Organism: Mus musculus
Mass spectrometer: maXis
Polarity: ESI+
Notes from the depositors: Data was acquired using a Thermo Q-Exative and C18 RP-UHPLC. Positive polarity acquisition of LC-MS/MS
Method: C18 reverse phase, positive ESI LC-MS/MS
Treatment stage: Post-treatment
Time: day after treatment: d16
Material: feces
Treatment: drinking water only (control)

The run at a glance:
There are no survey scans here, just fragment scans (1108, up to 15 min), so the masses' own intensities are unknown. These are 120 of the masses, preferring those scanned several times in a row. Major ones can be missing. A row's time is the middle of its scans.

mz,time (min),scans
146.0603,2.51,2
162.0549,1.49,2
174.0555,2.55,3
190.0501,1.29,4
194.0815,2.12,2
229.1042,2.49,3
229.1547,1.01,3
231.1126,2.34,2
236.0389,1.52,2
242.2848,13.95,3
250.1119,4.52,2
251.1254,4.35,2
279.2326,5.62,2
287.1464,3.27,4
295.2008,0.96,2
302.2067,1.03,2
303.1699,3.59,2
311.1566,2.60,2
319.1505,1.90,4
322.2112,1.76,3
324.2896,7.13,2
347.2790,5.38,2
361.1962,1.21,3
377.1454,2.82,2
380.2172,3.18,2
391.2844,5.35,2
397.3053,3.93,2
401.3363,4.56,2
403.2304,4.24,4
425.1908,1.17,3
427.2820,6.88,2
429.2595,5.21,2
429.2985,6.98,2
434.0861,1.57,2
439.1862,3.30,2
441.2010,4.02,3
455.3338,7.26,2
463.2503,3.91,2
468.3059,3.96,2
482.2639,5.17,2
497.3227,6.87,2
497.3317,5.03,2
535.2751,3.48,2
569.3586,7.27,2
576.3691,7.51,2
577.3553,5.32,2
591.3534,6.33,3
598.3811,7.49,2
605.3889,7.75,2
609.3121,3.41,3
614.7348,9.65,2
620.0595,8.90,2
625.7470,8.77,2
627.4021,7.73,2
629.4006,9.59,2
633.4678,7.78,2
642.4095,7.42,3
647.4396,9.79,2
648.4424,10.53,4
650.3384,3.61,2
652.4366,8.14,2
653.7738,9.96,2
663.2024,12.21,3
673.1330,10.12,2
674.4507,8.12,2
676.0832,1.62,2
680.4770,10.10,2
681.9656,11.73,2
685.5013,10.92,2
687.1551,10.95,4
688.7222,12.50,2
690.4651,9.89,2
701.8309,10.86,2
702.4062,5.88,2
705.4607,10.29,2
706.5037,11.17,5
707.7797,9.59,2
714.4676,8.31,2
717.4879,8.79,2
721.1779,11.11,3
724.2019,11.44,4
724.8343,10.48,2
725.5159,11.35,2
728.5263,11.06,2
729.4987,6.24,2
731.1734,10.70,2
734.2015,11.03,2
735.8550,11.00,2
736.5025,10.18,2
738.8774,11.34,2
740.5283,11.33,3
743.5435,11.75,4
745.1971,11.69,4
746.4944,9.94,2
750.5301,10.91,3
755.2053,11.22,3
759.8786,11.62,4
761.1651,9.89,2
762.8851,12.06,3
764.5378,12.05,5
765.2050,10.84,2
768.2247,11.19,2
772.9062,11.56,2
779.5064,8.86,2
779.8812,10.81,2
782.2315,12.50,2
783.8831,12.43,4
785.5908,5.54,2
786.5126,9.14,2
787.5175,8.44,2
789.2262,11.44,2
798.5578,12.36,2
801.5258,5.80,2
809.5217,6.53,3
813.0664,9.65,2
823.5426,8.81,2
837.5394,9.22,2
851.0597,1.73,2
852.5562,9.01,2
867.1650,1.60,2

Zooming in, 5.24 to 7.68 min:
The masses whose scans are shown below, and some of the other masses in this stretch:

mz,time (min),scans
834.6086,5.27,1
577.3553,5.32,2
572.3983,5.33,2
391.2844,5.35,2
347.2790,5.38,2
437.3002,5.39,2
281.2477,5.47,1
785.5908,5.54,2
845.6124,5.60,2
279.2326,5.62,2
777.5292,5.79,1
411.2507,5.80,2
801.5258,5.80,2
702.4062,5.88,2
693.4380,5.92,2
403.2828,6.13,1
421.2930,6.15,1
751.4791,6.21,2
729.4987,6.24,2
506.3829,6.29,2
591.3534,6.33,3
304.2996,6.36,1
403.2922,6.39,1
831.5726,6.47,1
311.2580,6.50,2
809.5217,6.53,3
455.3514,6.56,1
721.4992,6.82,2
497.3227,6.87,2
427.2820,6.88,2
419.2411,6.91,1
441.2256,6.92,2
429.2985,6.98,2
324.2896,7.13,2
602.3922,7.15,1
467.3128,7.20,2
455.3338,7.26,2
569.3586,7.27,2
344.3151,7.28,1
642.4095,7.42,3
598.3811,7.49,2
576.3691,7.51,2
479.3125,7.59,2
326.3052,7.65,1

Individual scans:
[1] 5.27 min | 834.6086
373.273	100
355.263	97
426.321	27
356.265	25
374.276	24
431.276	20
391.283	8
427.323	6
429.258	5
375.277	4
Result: Composition C48H84NO10+; not identified further. Likely class: Steroids and steroid derivatives.
Peak assignments:
355.263: C24H35O2+
373.273: C24H37O3+
391.283: C24H39O4+
426.321: C24H44NO5+
429.258: C33H33+

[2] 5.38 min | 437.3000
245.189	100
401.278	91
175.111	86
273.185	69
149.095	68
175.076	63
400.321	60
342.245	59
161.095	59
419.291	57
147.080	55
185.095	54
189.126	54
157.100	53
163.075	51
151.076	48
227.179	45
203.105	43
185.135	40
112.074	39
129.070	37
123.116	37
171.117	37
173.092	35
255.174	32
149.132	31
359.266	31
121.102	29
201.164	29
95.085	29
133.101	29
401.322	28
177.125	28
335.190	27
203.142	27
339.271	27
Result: Tentative composition C24H41N2O5+.
Peak assignments:
95.085: C7H11+
121.102: C9H13+
123.116: C9H15+
129.070: C10H9+
133.101: C10H13+
147.080: C10H11O+
149.095: C10H13O+
149.132: C11H17+
151.076: C9H11O2+
161.095: C11H13O+
163.075: C10H11O2+
171.117: C13H15+
173.092: C7H13N2O3+
175.076: C11H11O2+
175.111: C12H15O+
185.095: C13H13O+
189.126: C13H17O+
201.164: C15H21+
203.142: C14H19O+
227.179: C17H23+
245.189: C17H25O+ (C7H16N2O4 lost)
273.185: C18H25O2+ (C6H16N2O3 lost)
401.278: C24H37N2O3+ (2 H2O lost)
419.291: C24H39N2O4+ (H2O lost)

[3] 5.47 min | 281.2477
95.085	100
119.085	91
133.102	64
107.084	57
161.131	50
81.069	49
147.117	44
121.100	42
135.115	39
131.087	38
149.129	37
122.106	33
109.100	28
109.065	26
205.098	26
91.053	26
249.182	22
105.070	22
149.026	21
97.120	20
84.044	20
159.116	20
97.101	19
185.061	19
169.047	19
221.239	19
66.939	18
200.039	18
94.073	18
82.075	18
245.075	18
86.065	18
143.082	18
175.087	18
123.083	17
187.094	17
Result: Composition C18H33O2+; not identified further.

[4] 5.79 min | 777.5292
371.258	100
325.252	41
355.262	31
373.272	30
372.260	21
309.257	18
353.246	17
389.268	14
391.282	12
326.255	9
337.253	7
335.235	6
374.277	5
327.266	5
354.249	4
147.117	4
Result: Composition C48H73O8+; not identified further. Likely class: Steroids and steroid derivatives.
Peak assignments:
147.117: C11H15+
309.257: C23H33+
325.252: C23H33O+
335.235: C24H31O+
337.253: C24H33O+
353.246: C24H33O2+
355.262: C24H35O2+
371.258: C24H35O3+
373.272: C24H37O3+
389.268: C24H37O4+

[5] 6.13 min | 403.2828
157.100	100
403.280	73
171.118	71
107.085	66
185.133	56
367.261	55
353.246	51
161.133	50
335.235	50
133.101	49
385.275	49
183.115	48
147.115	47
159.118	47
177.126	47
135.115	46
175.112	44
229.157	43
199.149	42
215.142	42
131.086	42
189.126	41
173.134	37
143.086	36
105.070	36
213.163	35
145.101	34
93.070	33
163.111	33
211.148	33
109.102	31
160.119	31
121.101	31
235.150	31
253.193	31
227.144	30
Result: Losses from the precursor: 2 H2O to 367.261. Low-mass fragments fit 161.133 C12H17+, 157.100 C12H13+, 145.101 C11H13+, 133.101 C10H13+, 131.086 C10H11+, 121.101 C9H13+, 105.070 C8H9+, 93.070 C7H9+.

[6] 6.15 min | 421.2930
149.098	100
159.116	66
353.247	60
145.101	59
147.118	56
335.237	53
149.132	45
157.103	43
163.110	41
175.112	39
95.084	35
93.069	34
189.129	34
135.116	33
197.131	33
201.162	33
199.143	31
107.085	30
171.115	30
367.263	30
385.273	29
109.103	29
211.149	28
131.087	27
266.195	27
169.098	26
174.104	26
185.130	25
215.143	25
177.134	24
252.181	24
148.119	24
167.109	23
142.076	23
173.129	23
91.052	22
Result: Tentative composition C25H41O5+. Another ion of the same compound would help confirm this.

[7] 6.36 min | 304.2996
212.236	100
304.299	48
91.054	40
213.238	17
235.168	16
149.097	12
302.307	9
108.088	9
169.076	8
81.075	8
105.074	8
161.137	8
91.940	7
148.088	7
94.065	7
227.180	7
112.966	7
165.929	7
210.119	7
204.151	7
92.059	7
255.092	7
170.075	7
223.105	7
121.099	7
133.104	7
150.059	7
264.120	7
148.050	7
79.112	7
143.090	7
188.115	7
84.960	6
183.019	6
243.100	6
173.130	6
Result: Composition C21H38N+; not identified further. Likely class: Benzene and substituted derivatives.
Peak assignments:
91.054: C7H7+
94.065: C6H8N+
212.236: C14H30N+ (C7H8 lost)
304.299: precursor

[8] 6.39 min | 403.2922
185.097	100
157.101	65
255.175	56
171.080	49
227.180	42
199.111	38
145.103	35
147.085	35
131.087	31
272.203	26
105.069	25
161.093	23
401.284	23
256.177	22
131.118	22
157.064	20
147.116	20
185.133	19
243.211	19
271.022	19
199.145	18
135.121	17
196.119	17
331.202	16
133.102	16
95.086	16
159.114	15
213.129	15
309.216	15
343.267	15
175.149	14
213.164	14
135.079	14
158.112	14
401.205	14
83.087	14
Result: Low-mass fragments fit 157.101 C12H13+, 147.116 C11H15+, 133.102 C10H13+, 131.118 C6H15N2O+, 105.069 C8H9+, 95.086 C7H11+.

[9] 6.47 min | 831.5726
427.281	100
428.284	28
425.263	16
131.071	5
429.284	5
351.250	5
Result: Composition C50H80NaO8+; not identified further.
Peak assignments:
131.071: C6H11O3+
351.250: C19H36NaO4+
427.281: C25H40NaO4+

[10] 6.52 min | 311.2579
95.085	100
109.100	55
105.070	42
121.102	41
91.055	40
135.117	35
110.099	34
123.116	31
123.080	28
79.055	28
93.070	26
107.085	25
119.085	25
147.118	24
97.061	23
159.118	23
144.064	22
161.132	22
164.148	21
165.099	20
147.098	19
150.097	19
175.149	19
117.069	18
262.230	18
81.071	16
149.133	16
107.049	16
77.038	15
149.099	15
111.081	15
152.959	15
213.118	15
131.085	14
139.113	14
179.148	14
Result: Composition C19H35O3+; not identified further.
Peak assignments:
77.038: C6H5+
79.055: C6H7+
81.071: C6H9+
91.055: C7H7+
93.070: C7H9+
95.085: C7H11+
105.070: C8H9+
107.049: C7H7O+
107.085: C8H11+
109.100: C8H13+
111.081: C7H11O+
117.069: C9H9+
119.085: C9H11+
121.102: C9H13+ (C10H22O3 lost)
123.080: C8H11O+ (C11H24O2 lost)
123.116: C9H15+ (C10H20O3 lost)
131.085: C10H11+
135.117: C10H15+ (C9H20O3 lost)
149.133: C11H17+ (C8H18O3 lost)
161.132: C12H17+
262.230: C18H30O+•

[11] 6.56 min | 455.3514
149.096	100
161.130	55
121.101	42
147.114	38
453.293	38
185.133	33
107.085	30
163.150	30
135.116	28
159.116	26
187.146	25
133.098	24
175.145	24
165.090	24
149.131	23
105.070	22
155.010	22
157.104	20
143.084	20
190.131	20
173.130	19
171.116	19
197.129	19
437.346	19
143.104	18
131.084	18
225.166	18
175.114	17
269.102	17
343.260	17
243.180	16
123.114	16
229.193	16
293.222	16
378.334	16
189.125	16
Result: Composition C30H47O3+; not identified further. Much of the strong signal is not assigned to this ion.

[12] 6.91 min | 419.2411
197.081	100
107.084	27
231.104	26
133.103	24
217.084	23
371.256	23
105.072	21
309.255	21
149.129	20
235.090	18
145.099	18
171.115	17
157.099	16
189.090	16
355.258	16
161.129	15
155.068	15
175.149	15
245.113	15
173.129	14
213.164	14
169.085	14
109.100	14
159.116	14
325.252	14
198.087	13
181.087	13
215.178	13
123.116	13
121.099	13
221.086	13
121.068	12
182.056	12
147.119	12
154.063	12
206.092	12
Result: Tentative composition C24H35O6+. This scan alone may not settle the call.

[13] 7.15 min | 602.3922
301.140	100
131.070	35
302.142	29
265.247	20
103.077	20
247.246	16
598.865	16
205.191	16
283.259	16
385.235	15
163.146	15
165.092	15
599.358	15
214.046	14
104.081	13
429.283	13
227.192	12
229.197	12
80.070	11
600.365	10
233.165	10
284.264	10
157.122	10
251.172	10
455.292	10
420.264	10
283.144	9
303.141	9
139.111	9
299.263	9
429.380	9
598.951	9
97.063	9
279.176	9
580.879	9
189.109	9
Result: Low-mass fragments fit 157.122 C9H17O2+, 131.070 C6H11O3+, 104.081 C3H10N3O+.

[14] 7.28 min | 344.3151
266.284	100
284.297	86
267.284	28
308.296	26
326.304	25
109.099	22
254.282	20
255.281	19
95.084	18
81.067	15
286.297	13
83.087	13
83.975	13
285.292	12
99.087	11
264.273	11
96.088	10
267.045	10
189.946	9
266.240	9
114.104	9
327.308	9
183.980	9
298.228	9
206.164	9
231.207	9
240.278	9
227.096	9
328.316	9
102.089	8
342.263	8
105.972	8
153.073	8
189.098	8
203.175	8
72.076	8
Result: Tentatively the lipid Cer 20:0;O2 (C20H41NO3, [M+H]+).

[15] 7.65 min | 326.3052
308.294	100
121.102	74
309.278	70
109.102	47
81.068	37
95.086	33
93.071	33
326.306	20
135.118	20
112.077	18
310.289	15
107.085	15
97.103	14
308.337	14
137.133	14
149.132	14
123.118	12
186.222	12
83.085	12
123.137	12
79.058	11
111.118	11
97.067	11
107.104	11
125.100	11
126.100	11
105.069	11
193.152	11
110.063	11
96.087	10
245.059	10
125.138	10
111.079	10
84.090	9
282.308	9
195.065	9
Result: Composition C20H40NO2+; not identified further.
Peak assignments:
83.085: C6H11+
95.086: C7H11+
105.069: C8H9+
107.085: C8H11+
109.102: C8H13+
121.102: C9H13+
123.118: C9H15+
149.132: C11H17+
186.222: C12H28N+ (C8H12O2 lost)
308.294: C20H38NO+ (H2O lost)
309.278: C20H37O2+ (NH3 lost)
326.306: precursor

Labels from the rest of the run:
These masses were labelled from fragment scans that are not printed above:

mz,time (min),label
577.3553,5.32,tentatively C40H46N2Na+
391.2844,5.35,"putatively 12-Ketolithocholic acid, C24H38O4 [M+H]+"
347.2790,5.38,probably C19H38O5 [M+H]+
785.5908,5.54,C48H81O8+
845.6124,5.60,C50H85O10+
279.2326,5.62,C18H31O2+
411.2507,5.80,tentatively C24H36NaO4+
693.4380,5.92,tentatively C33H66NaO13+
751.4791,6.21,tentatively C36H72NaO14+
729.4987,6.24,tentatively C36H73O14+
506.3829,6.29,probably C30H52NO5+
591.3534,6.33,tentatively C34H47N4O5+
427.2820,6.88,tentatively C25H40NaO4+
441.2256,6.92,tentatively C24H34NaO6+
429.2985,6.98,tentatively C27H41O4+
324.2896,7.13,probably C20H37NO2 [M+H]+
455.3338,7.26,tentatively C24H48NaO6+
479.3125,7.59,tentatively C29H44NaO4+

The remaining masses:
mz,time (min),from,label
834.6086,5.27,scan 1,C48H84NO10+
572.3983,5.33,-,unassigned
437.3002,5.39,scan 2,tentatively C24H41N2O5+
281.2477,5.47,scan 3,probably C18H33O2+
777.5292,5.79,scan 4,C48H73O8+
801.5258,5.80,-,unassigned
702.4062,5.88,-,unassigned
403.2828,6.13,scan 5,unassigned
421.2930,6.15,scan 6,tentatively C25H41O5+
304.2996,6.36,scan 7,C21H38N+
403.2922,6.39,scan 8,unassigned
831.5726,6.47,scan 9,C50H80NaO8+
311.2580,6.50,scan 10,C19H35O3+
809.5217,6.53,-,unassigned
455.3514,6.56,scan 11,probably C30H47O3+ (the spectrum may be mixed)
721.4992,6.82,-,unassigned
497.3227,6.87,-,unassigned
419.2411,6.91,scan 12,tentatively C24H35O6+
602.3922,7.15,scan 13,unassigned
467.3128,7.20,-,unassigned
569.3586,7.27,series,"probably an ethoxylated polymer, in a series 44.026 Da apart in neutral mass"
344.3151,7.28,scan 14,"tentatively Cer 20:0;O2, C20H41NO3 [M+H]+"
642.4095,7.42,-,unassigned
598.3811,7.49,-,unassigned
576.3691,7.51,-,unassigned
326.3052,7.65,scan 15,C20H40NO2+